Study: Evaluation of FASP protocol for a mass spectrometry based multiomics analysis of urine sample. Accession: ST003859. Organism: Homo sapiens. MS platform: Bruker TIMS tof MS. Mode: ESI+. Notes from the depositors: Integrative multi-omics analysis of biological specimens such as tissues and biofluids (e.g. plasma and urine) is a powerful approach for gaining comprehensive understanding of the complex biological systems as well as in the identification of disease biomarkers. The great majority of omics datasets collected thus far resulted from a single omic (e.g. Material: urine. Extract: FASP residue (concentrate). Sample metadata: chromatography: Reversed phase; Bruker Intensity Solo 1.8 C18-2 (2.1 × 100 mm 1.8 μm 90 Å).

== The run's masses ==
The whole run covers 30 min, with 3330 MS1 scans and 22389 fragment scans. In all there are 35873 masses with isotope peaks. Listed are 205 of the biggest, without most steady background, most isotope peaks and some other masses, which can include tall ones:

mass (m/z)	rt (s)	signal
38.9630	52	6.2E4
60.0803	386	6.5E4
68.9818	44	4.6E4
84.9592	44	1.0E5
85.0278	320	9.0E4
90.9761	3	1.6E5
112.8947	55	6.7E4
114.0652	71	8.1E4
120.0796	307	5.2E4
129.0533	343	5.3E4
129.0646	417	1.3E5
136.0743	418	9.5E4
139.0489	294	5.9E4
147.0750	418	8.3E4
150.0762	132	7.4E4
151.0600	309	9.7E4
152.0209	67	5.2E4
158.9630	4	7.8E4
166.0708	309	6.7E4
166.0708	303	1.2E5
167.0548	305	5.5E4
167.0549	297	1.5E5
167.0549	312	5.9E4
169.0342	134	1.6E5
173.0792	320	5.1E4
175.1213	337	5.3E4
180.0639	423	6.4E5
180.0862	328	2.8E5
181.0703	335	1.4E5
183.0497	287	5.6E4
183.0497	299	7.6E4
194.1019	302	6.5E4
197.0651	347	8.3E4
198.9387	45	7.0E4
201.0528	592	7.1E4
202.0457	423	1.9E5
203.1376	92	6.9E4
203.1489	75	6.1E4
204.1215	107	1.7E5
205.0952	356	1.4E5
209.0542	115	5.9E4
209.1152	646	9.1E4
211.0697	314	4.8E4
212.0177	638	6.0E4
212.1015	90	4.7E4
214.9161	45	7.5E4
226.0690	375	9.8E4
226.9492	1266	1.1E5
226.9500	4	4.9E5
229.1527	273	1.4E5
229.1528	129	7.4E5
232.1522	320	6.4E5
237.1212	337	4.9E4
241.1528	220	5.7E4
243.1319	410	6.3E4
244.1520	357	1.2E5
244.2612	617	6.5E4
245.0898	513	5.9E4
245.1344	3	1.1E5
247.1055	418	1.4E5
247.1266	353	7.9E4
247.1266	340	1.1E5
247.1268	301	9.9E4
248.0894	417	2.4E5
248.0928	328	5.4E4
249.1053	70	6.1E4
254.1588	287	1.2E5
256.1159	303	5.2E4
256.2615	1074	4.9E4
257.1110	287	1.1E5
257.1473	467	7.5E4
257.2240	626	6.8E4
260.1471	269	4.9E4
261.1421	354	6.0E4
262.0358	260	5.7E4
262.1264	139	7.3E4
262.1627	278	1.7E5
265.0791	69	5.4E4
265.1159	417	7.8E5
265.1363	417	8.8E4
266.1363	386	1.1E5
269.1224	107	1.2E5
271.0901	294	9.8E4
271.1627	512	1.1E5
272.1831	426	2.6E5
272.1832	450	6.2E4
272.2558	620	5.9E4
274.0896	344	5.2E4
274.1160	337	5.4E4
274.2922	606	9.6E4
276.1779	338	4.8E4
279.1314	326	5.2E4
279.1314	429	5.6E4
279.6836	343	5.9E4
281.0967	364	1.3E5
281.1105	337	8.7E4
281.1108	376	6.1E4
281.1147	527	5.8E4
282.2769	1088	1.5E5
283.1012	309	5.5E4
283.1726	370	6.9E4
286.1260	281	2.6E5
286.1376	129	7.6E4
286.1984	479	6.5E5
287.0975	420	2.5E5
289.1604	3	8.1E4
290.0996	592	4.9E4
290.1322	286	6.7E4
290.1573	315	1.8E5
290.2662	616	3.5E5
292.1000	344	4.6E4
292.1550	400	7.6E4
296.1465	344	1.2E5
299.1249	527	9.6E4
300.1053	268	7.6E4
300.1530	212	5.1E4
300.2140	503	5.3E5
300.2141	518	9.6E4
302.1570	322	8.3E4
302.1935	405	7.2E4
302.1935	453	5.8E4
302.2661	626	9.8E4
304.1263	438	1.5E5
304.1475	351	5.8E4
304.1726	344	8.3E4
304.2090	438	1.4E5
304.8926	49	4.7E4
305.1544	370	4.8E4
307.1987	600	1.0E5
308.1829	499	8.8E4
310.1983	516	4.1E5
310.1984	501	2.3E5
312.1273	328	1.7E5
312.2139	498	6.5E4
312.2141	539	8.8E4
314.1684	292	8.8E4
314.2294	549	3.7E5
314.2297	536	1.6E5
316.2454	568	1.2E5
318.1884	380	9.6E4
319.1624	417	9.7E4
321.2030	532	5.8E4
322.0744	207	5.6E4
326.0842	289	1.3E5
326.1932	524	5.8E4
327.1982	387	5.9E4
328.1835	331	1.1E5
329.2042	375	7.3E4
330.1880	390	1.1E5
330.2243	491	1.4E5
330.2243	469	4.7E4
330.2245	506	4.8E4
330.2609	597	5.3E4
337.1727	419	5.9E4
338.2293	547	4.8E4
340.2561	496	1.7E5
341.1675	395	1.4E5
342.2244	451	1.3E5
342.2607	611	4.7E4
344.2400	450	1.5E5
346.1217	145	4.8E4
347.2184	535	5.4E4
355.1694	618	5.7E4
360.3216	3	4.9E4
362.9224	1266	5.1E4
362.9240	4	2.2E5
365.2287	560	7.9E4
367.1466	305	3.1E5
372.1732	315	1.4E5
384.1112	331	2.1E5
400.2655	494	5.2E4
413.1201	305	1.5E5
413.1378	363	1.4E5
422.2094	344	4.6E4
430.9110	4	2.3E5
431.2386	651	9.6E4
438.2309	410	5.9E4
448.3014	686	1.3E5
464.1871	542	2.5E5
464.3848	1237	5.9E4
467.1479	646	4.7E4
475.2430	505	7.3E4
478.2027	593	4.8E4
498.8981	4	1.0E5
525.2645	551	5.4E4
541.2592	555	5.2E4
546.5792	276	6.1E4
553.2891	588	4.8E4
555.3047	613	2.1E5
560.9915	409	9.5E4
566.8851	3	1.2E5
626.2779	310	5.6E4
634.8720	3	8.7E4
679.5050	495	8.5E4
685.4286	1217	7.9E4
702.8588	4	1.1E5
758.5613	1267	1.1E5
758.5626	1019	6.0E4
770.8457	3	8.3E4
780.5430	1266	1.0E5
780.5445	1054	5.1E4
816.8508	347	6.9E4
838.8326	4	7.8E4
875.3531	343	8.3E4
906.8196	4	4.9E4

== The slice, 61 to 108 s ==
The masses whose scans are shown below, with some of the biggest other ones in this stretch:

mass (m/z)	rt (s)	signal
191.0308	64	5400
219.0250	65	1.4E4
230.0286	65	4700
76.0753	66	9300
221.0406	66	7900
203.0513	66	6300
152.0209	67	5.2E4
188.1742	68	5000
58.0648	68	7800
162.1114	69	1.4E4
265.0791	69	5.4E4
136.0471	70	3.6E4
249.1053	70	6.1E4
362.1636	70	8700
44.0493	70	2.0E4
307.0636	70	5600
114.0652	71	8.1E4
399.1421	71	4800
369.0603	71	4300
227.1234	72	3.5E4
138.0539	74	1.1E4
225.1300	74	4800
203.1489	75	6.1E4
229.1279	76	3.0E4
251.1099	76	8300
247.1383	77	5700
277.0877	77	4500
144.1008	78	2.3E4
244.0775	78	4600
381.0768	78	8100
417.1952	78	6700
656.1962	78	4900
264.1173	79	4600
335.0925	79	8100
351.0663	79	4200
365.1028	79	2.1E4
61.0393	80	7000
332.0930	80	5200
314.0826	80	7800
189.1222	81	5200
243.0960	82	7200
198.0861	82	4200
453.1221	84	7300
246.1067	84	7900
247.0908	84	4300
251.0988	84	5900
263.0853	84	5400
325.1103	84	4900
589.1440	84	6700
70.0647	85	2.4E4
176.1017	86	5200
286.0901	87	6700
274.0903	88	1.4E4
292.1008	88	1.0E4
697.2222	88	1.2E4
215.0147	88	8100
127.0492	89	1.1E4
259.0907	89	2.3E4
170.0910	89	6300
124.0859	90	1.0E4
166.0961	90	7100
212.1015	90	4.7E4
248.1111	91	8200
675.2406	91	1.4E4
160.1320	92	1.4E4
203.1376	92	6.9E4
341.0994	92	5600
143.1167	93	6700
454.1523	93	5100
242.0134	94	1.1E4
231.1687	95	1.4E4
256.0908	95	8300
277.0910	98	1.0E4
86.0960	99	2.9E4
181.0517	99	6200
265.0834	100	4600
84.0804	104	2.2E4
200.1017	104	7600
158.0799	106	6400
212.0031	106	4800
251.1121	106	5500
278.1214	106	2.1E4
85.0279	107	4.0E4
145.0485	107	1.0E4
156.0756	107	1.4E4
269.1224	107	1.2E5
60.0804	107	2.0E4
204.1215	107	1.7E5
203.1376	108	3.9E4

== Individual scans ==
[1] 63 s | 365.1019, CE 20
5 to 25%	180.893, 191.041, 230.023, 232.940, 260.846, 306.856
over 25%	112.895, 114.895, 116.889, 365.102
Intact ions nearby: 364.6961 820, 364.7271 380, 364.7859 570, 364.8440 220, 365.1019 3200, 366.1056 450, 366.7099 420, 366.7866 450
Ion formula probably C12H22NaO11+. This scan alone may not settle the call. Much of the strong signal is not assigned to this ion. The spectrum may be mixed.

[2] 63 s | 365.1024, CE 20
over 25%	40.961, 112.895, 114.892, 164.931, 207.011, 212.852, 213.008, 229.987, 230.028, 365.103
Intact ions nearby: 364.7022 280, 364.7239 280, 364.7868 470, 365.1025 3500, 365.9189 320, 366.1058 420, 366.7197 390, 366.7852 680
Ion formula probably C12H22NaO11+. This scan alone may not settle the call. Much of the strong signal is not assigned to this ion.

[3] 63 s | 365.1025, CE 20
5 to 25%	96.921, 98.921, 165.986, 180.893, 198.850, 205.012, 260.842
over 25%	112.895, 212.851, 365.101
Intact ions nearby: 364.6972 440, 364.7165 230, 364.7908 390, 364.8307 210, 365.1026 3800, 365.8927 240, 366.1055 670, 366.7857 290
Ion formula probably C12H22NaO11+. This scan alone may not settle the call. Much of the strong signal is not assigned to this ion.

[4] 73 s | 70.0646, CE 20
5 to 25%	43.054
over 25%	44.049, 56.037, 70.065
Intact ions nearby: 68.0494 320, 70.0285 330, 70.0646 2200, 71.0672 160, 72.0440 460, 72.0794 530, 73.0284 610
Composition C4H8N+; not identified further. Possibly formed in the source. Estimated probability 0.93.
Fragment ions:
43.054 = C3H7+ (HCN lost)
44.049 = C2H6N+ (C2H2 lost)
70.065 = C4H8N+ (precursor)

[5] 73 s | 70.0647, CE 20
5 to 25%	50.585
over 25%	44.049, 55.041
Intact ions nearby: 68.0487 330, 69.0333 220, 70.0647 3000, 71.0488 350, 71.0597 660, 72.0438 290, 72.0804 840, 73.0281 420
Composition C4H8N+; not identified further. This scan alone may not settle the call. Estimated probability 0.90.
Fragment ions:
44.049 = C2H6N+ (C2H2 lost)

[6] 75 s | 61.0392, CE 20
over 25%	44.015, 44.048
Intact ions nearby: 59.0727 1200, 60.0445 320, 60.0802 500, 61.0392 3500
Composition CH5N2O+; not identified further. This scan alone may not settle the call. Much of the strong signal is not assigned to this ion.

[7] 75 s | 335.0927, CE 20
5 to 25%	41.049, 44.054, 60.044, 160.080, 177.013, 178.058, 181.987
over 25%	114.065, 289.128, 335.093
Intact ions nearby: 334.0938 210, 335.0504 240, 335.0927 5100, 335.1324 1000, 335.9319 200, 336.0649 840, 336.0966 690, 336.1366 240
Small ions: 114.065 C4H8N3O+, 60.044 C2H6NO+.

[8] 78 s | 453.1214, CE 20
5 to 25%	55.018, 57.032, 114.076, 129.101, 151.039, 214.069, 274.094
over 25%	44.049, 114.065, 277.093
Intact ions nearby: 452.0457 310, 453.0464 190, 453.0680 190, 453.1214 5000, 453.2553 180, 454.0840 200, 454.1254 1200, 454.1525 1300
Mass differences fit C6H8O6 to 277.093. Small ions: 129.101 C6H13N2O+, 114.065 C4H8N3O+, 44.049 C2H6N+.

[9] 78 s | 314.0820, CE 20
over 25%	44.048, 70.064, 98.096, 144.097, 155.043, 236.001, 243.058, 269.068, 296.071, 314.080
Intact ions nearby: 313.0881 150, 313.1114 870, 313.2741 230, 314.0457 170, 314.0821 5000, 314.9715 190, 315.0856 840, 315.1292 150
Small ions: 98.096 C6H12N+, 70.064 C4H8N+. Often a marker: 70.064 (proline immonium); isomers are possible.

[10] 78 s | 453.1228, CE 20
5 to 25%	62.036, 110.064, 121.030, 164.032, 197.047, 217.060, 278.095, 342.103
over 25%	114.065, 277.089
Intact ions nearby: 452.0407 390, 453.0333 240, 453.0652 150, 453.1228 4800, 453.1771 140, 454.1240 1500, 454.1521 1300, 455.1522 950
Small ions: 114.065 C4H8N3O+.

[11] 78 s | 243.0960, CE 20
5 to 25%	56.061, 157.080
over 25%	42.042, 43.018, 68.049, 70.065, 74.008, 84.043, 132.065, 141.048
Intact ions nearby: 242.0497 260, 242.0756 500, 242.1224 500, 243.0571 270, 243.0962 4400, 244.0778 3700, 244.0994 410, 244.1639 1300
Small ions: 70.065 C4H8N+, 68.049 C4H6N+, 43.018 C2H3O+. Often a marker: 70.065 (proline immonium); isomers are possible.

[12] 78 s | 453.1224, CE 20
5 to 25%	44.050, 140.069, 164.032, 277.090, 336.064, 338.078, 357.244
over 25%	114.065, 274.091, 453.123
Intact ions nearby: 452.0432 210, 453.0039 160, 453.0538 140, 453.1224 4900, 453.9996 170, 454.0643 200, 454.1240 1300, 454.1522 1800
Small ions: 114.065 C4H8N3O+, 44.050 C2H6N+.

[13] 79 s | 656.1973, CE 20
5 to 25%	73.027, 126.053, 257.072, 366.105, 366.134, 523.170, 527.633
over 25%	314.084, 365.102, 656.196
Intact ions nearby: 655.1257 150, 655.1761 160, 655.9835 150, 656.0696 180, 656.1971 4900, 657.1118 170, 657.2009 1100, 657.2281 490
[M+Na]+ of C23H39NO19; a weak lead is Glycan 3'-Sialyllactose, CC(=O)NC1C(O)CC(OC2C(O)C(CO)OC(OC3C(CO)OC(O)C(O)C3O)C2O)(C(=O)O)OC1C(O)C(O)CO or something close to it. This scan alone may not settle the call. Estimated probability 0.61.
Fragment ions:
73.027 = C3H5O2+
126.053 = C6H8NO2+
314.084 = C13H16NO8+
365.102 = C12H22NaO11+
366.134 = C12H25NNaO10+
656.196 = C23H39NNaO19+ (precursor)
Structure candidates for C23H39NO19 [M+Na]+, most likely first:
0.23 Glycan 3'-Sialyllactose, CC(=O)NC1C(O)CC(OC2C(O)C(CO)OC(OC3C(CO)OC(O)C(O)C3O)C2O)(C(=O)O)OC1C(O)C(O)CO
0.06 Glycan 6'-Sialyllactose, CC(=O)NC1C(O)CC(OCC2OC(OC3C(CO)OC(O)C(O)C3O)C(O)C(O)C2O)(C(=O)O)OC1C(O)C(O)CO
0.05 CC(=O)NC1C(O)CC(OC2C(O)C(CO)OC(OCC3OC(O)C(O)C(O)C3O)C2O)(C(=O)O)OC1C(O)C(O)CO
0.04 CC(=O)NC1C(O)CC(OCC2OC(O)C(O)C(O)C2OC2OC(CO)C(O)C(O)C2O)(C(=O)O)OC1C(O)C(O)CO
0.03 3'-Sialyllactose, CC(=O)NC1C(O)CC(OC2C(O)C(CO)OC(OC(C(O)CO)C(O)C(O)C=O)C2O)(C(=O)O)OC1C(O)C(O)CO
0.59 something else

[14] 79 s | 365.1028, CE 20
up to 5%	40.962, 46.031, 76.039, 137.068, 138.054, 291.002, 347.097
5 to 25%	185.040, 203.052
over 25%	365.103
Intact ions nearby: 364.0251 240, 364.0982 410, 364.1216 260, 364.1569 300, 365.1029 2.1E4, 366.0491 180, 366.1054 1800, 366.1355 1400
Mass differences fit C6H10O5 to 203.052. Small ions: 138.054 C7H8NO2+.

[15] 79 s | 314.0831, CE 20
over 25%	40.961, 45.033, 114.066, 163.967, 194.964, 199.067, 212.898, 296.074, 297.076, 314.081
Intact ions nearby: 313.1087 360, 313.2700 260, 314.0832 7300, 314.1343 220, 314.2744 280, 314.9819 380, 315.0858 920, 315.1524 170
Mass differences fit H2O to 296.074. Small ions: 114.066 C4H8N3O+, 45.033 C2H5O+.

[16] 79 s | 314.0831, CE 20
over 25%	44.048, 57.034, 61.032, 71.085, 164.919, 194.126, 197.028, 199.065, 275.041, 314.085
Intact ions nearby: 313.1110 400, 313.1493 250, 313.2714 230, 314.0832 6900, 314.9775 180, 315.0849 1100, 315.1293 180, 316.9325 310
Small ions: 71.085 C5H11+, 57.034 C3H5O+.

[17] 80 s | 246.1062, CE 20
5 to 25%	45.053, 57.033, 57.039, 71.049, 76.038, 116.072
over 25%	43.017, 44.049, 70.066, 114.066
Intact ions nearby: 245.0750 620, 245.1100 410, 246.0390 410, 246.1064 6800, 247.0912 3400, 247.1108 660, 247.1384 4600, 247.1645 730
Ion formula probably C9H16N3O5+. Estimated probability 0.66.
Fragment ions:
43.017 = C2H3O+
44.049 = C2H6N+
57.033 = C3H5O+
71.049 = C4H7O+
76.038 = C2H6NO2+
114.066 = C4H8N3O+
Structure candidates for C9H12N2O5 [M+NH4]+, most likely first:
0.14 Zebularine, O=c1ncccn1C1OC(CO)C(O)C1O
0.86 something else

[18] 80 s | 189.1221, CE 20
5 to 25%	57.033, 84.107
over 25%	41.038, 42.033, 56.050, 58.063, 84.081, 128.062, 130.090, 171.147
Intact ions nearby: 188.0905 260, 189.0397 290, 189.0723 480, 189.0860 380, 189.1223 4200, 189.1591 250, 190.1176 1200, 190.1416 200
Composition C8H17N2O3+; not identified further. Estimated probability 0.99. Likely class: Carboxylic acids and derivatives.
Fragment ions:
41.038 = C3H5+
42.033 = C2H4N+
56.050 = C3H6N+
57.033 = C3H5O+
84.081 = C5H10N+
Structure candidates for C8H16N2O3 [M+H]+, most likely first:
0.45 N-alpha-acetyllysine, CC(=O)NC(CCCCN)C(=O)O
0.55 something else

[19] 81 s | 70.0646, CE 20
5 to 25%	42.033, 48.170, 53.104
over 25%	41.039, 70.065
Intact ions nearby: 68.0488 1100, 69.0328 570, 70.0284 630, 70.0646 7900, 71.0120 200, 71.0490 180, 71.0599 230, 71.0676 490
Likely formula C4H7N ([M+H]+, ion C4H8N+). This scan alone may not settle the call. Estimated probability 0.89.
Fragment ions:
41.039 = C3H5+ (CH3N lost)
42.033 = C2H4N+ (C2H4 lost)
70.065 = C4H8N+ (precursor)
Structure candidates for C4H7N [M+H]+, most likely first:
0.31 Butyronitrile, CCCC#N
0.04 1-Pyrroline, C1=NCCC1
0.65 something else

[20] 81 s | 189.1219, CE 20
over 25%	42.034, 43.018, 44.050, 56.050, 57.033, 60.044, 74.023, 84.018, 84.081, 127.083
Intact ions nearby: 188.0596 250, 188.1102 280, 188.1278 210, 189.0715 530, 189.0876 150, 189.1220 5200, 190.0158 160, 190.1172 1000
C8H16N2O3, seen as [M+H]+; assigned to N-alpha-acetyllysine, CC(=O)NC(CCCCN)C(=O)O. Estimated probability 0.93. Likely class: Carboxylic acids and derivatives.
Fragment ions:
42.034 = C2H4N+
43.018 = C2H3O+
44.050 = C2H6N+
56.050 = C3H6N+
57.033 = C3H5O+
60.044 = C2H6NO+
74.023 = C2H4NO2+
84.081 = C5H10N+
Structure candidates for C8H16N2O3 [M+H]+, most likely first:
0.93 N-alpha-acetyllysine, CC(=O)NC(CCCCN)C(=O)O
0.07 something else

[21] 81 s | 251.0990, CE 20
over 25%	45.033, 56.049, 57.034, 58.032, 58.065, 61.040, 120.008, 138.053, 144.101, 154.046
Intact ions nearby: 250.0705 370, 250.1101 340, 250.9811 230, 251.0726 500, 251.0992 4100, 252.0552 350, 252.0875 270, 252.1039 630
Small ions: 58.065 C3H8N+, 56.049 C3H6N+, 45.033 C2H5O+.

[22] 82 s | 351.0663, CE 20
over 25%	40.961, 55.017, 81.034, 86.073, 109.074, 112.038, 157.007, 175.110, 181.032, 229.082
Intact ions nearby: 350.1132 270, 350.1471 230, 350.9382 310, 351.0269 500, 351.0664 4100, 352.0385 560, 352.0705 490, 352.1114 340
Small ions: 112.038 C5H6NO2+, 55.017 C3H3O+.

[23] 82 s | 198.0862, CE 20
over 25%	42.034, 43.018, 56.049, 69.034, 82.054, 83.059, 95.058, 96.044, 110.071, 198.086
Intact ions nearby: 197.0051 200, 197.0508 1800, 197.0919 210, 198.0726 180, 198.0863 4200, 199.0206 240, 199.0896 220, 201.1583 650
Tentative: N-Acetylhistidine (C8H11N3O3, [M+H]+), CC(=O)NC(Cc1c[nH]cn1)C(=O)O, or a close isomer. (Carboxylic acids and derivatives).
Fragment ions:
42.034 = C2H4N+
43.018 = C2H3O+
56.049 = C3H6N+
83.059 = C4H7N2+
110.071 = C5H8N3+ (C3H4O3 lost)
198.086 = C8H12N3O3+ (precursor)

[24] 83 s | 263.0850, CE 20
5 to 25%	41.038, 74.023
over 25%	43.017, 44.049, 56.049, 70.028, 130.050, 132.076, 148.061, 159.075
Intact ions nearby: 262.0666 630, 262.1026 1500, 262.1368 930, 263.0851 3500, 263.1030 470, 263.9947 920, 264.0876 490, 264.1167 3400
Ion formula probably C9H15N2O7+. The call may need more than this one scan. Estimated probability 0.59.
Fragment ions:
41.038 = C3H5+
43.017 = C2H3O+
44.049 = C2H6N+
56.049 = C3H6N+
70.028 = C3H4NO+
74.023 = C2H4NO2+
159.075 = C6H11N2O3+
Structure candidates for C9H14N2O7 [M+H]+, most likely first:
0.13 Asp-Glu, NC(CC(=O)O)C(=O)NC(CCC(=O)O)C(=O)O
0.08 NC(CCC(=O)O)C(=O)NC(CC(=O)O)C(=O)O
0.05 Glutamylaspartate, NC(CCC(=O)NC(CC(=O)O)C(=O)O)C(=O)O
0.74 something else

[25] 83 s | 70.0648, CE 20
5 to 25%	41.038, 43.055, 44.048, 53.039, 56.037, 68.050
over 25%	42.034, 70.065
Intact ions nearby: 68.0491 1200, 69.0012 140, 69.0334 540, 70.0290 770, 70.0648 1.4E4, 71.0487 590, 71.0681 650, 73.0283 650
Likely formula C4H7N ([M+H]+, ion C4H8N+). Estimated probability 0.85.
Fragment ions:
41.038 = C3H5+ (CH3N lost)
42.034 = C2H4N+ (C2H4 lost)
43.055 = C3H7+ (HCN lost)
44.048 = C2H6N+ (C2H2 lost)
53.039 = C4H5+ (NH3 lost)
70.065 = C4H8N+ (precursor)

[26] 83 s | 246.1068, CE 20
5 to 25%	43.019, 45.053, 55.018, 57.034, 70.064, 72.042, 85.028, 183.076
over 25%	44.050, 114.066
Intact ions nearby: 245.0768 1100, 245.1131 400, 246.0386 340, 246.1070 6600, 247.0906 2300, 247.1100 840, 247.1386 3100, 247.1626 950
Mass differences fit C5H8O4 to 114.066. Small ions: 114.066 C4H8N3O+, 85.028 C4H5O2+, 70.064 C4H8N+, 55.018 C3H3O+.

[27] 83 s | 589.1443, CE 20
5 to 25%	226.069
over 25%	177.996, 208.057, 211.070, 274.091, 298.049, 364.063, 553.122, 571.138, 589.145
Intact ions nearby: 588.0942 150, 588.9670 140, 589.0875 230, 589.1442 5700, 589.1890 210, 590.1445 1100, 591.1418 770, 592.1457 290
Unassigned.

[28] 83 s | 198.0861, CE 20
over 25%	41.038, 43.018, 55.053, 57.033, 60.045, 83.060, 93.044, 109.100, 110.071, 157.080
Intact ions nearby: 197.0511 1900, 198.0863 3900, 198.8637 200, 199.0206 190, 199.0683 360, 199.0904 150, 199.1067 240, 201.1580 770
Tentatively N-Acetylhistidine, CC(=O)NC(Cc1cnc[nH]1)C(=O)O (C8H11N3O3, [M+H]+). Estimated probability 0.53. Likely class: Carboxylic acids and derivatives. This scan alone may not settle the call.
Fragment ions:
41.038 = C3H5+
43.018 = C2H3O+
55.053 = C4H7+
57.033 = C3H5O+
83.060 = C4H7N2+
93.044 = C5H5N2+
110.071 = C5H8N3+ (C3H4O3 lost)
Structure candidates for C8H11N3O3 [M+H]+, most likely first:
0.53 N-Acetylhistidine, CC(=O)NC(Cc1cnc[nH]1)C(=O)O
0.47 something else

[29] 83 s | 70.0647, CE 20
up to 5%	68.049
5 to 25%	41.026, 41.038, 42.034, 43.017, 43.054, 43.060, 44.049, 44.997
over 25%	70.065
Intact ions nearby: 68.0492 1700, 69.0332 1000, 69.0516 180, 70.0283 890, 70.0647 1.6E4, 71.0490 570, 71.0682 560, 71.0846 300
Likely formula C4H7N ([M+H]+, ion C4H8N+). This scan alone may not settle the call. Estimated probability 0.82.
Fragment ions:
41.038 = C3H5+ (CH3N lost)
42.034 = C2H4N+ (C2H4 lost)
43.054 = C3H7+ (HCN lost)
44.049 = C2H6N+ (C2H2 lost)
70.065 = C4H8N+ (precursor)

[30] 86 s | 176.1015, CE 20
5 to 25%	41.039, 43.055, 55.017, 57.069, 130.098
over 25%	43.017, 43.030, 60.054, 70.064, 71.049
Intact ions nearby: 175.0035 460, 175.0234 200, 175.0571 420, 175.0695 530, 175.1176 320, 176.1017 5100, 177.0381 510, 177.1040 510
Likely formula C6H13N3O3 ([M+H]+, ion C6H14N3O3+). This scan alone may not settle the call. Estimated probability 0.92.
Fragment ions:
41.039 = C3H5+
43.017 = C2H3O+
43.055 = C3H7+
55.017 = C3H3O+
57.069 = C4H9+
70.064 = C4H8N+
71.049 = C4H7O+
Structure candidates for C6H13N3O3 [M+H]+, most likely first:
0.31 5-Guanidino-2-hydroxypentanoic acid, N=C(N)NCCCC(O)C(=O)O
0.69 something else

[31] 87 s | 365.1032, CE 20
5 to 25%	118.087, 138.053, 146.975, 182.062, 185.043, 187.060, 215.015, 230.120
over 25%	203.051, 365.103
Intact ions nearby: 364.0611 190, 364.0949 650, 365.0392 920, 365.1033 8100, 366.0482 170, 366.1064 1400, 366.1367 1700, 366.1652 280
Mass differences fit C6H12O6 to 185.043. Ranked ion formulas (unconfirmed): C13H18N4NaO7+, score 0.19.

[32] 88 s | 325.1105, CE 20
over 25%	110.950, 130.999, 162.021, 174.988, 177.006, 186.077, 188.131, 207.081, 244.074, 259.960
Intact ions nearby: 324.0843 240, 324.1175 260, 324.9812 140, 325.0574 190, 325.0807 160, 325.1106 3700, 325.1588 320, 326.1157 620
No annotation.

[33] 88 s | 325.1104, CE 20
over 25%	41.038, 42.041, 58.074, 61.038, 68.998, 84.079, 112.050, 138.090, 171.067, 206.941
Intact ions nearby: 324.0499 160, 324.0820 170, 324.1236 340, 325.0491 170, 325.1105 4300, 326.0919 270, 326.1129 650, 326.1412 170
Ion formula probably C12H21O10+. This scan alone may not settle the call. Much of the strong signal is not assigned to this ion.

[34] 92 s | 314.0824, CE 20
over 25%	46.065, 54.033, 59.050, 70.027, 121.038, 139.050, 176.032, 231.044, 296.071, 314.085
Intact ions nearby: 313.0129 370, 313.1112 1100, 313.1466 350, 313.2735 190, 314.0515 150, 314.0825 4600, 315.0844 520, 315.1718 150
Small ions: 46.065 C2H8N+.

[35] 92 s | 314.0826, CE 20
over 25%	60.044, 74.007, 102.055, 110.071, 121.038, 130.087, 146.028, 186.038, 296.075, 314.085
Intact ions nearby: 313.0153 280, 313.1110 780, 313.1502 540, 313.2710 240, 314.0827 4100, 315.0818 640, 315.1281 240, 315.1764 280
Small ions: 121.038 C6H5N2O+, 60.044 C2H6NO+.

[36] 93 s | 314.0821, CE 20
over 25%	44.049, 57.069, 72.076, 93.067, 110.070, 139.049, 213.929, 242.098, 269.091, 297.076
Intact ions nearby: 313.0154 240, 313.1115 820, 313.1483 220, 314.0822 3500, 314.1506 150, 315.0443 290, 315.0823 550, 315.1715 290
Ion formula probably C11H17NNaO8+. This ion alone may not settle the call.

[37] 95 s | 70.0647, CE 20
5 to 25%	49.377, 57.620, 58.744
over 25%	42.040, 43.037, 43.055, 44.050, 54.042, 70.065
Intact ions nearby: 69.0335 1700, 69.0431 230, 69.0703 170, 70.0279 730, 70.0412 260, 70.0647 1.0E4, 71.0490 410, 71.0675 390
Composition C4H8N+; not identified further. This scan alone may not settle the call. Estimated probability 0.90.
Fragment ions:
43.055 = C3H7+ (HCN lost)
44.050 = C2H6N+ (C2H2 lost)
70.065 = C4H8N+ (precursor)

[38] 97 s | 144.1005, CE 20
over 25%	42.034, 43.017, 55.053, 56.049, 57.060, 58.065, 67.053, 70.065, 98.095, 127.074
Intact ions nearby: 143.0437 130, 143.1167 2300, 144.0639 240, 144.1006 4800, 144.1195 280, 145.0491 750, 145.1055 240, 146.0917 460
Composition C7H14NO2+; not identified further. Estimated probability 1.00.
Fragment ions:
42.034 = C2H4N+
43.017 = C2H3O+
55.053 = C4H7+ (C3H7NO2 lost)
56.049 = C3H6N+ (C4H8O2 lost)
58.065 = C3H8N+ (C4H6O2 lost)
67.053 = C5H7+ (C2H7NO2 lost)
70.065 = C4H8N+ (C3H6O2 lost)
127.074 = C7H11O2+ (NH3 lost)

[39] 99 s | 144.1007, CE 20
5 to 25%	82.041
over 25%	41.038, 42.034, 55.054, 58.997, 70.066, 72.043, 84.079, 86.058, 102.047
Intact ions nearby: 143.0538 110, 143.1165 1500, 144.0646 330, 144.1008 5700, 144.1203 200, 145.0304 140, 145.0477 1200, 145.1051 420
Ion formula probably C7H14NO2+. Estimated probability 0.79.
Fragment ions:
41.038 = C3H5+
42.034 = C2H4N+
55.054 = C4H7+ (C3H7NO2 lost)
70.066 = C4H8N+ (C3H6O2 lost)
72.043 = C3H6NO+ (C4H8O lost)

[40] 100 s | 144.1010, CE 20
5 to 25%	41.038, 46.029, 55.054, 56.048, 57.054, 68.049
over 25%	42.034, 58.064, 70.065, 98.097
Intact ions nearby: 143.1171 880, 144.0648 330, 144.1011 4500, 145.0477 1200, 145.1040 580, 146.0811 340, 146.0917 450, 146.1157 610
Composition C7H14NO2+; not identified further. Estimated probability 0.96.
Fragment ions:
41.038 = C3H5+
42.034 = C2H4N+
46.029 = CH4NO+ (C6H10O lost)
55.054 = C4H7+ (C3H7NO2 lost)
56.048 = C3H6N+ (C4H8O2 lost)
58.064 = C3H8N+ (C4H6O2 lost)
68.049 = C4H6N+ (C3H8O2 lost)
70.065 = C4H8N+ (C3H6O2 lost)

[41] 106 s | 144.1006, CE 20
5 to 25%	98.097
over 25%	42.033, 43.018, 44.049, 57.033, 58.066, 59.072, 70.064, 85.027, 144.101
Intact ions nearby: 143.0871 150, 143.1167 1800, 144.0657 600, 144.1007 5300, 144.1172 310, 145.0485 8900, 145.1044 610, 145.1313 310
Composition C7H14NO2+; not identified further. Estimated probability 0.96.
Fragment ions:
42.033 = C2H4N+
43.018 = C2H3O+
44.049 = C2H6N+
57.033 = C3H5O+ (C4H9NO lost)
85.027 = C4H5O2+ (C3H9N lost)
98.097 = C6H12N+ (CH2O2 lost)
144.101 = C7H14NO2+ (precursor)

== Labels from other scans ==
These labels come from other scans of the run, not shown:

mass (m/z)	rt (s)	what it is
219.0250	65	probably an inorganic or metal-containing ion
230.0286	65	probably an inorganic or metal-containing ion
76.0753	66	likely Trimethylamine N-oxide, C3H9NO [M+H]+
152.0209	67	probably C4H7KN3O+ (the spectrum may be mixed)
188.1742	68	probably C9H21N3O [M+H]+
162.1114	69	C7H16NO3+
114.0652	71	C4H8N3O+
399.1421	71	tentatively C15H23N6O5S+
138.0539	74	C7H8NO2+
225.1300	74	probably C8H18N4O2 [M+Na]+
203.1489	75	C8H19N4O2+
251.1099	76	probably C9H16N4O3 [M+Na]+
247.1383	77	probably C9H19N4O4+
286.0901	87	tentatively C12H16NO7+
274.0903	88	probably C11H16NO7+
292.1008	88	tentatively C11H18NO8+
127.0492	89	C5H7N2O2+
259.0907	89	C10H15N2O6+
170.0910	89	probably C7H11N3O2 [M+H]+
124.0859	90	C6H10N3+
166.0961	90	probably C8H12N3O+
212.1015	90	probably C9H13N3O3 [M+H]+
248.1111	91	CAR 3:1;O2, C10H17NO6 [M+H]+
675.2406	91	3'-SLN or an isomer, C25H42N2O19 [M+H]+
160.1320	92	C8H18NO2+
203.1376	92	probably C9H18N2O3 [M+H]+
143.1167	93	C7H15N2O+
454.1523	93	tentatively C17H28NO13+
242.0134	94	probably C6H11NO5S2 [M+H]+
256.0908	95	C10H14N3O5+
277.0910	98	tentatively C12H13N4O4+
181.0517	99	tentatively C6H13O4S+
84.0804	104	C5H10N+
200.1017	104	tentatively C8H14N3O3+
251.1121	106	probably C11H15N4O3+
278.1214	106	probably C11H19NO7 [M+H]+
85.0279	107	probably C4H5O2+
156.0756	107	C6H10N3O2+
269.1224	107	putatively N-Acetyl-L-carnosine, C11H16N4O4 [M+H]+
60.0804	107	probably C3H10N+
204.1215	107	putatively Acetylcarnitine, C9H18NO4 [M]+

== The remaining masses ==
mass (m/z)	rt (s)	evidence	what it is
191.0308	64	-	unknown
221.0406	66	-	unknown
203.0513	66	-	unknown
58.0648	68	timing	probably [M+H-H2O]+ of the molecule that gives 76.0753 (likely Trimethylamine N-oxide)
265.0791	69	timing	probably [2M+K]+ of the molecule that gives 114.0652 (C4H7N3O)
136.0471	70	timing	probably [M+Na]+ of the molecule that gives 114.0652 (C4H7N3O)
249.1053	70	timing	probably [2M+Na]+ of the molecule that gives 114.0652 (C4H7N3O)
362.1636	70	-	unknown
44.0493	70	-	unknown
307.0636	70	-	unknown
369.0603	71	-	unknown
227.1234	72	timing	probably [2M+H]+ of the molecule that gives 114.0652 (C4H7N3O)
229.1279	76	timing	probably [M+H]+ of the molecule that gives 251.1099 (C9H16N4O3)
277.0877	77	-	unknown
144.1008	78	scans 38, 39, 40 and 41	C7H14NO2+
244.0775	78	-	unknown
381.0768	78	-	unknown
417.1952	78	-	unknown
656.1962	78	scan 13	tentatively Glycan 3'-Sialyllactose or an isomer, C23H39NO19 [M+Na]+
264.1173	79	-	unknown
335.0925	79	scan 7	unknown
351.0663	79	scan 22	unknown
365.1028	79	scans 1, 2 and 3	tentatively C12H22NaO11+ (the spectrum may be mixed)
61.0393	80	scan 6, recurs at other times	probably CH5N2O+ (the spectrum may be mixed) (perhaps background, or a peak's tail)
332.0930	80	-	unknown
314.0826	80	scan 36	tentatively C11H17NNaO8+
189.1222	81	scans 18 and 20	N-alpha-acetyllysine, C8H16N2O3 [M+H]+
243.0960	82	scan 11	unknown
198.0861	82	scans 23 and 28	tentatively N-Acetylhistidine or an isomer, C8H11N3O3 [M+H]+
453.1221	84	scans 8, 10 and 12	unknown
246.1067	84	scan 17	tentatively C9H16N3O5+
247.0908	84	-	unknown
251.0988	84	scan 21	unknown
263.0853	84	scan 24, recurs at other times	tentatively C9H15N2O7+ (perhaps background, or a peak's tail)
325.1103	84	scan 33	tentatively C12H21O10+ (the spectrum may be mixed)
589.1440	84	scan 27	unknown
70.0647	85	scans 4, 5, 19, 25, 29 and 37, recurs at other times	probably C4H7N [M+H]+ (perhaps background, or a peak's tail)
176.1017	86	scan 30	probably C6H13N3O3 [M+H]+
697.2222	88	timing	probably [M+Na]+ of the molecule that gives 675.2406 (3'-SLN or an isomer)
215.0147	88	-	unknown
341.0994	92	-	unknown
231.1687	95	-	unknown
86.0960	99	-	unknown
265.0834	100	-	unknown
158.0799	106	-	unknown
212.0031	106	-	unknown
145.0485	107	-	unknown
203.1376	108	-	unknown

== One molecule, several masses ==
- At 66 s, 2 masses probably come from one molecule, likely Trimethylamine N-oxide (C3H9NO): 76.0753 [M+H]+ and 58.0648 [M+H-H2O]+.
- At 71 s, 5 masses probably come from one molecule, C4H7N3O: 114.0652 [M+H]+, 136.0471 [M+Na]+, 227.1234 [2M+H]+, 249.1053 [2M+Na]+ and 265.0791 [2M+K]+.
- At 76 s, 2 masses probably come from one molecule, C9H16N4O3: 251.1099 [M+Na]+ and 229.1279 [M+H]+.
- At 91 s, 2 masses probably come from one molecule, 3'-SLN or an isomer (C25H42N2O19): 675.2406 [M+H]+ and 697.2222 [M+Na]+.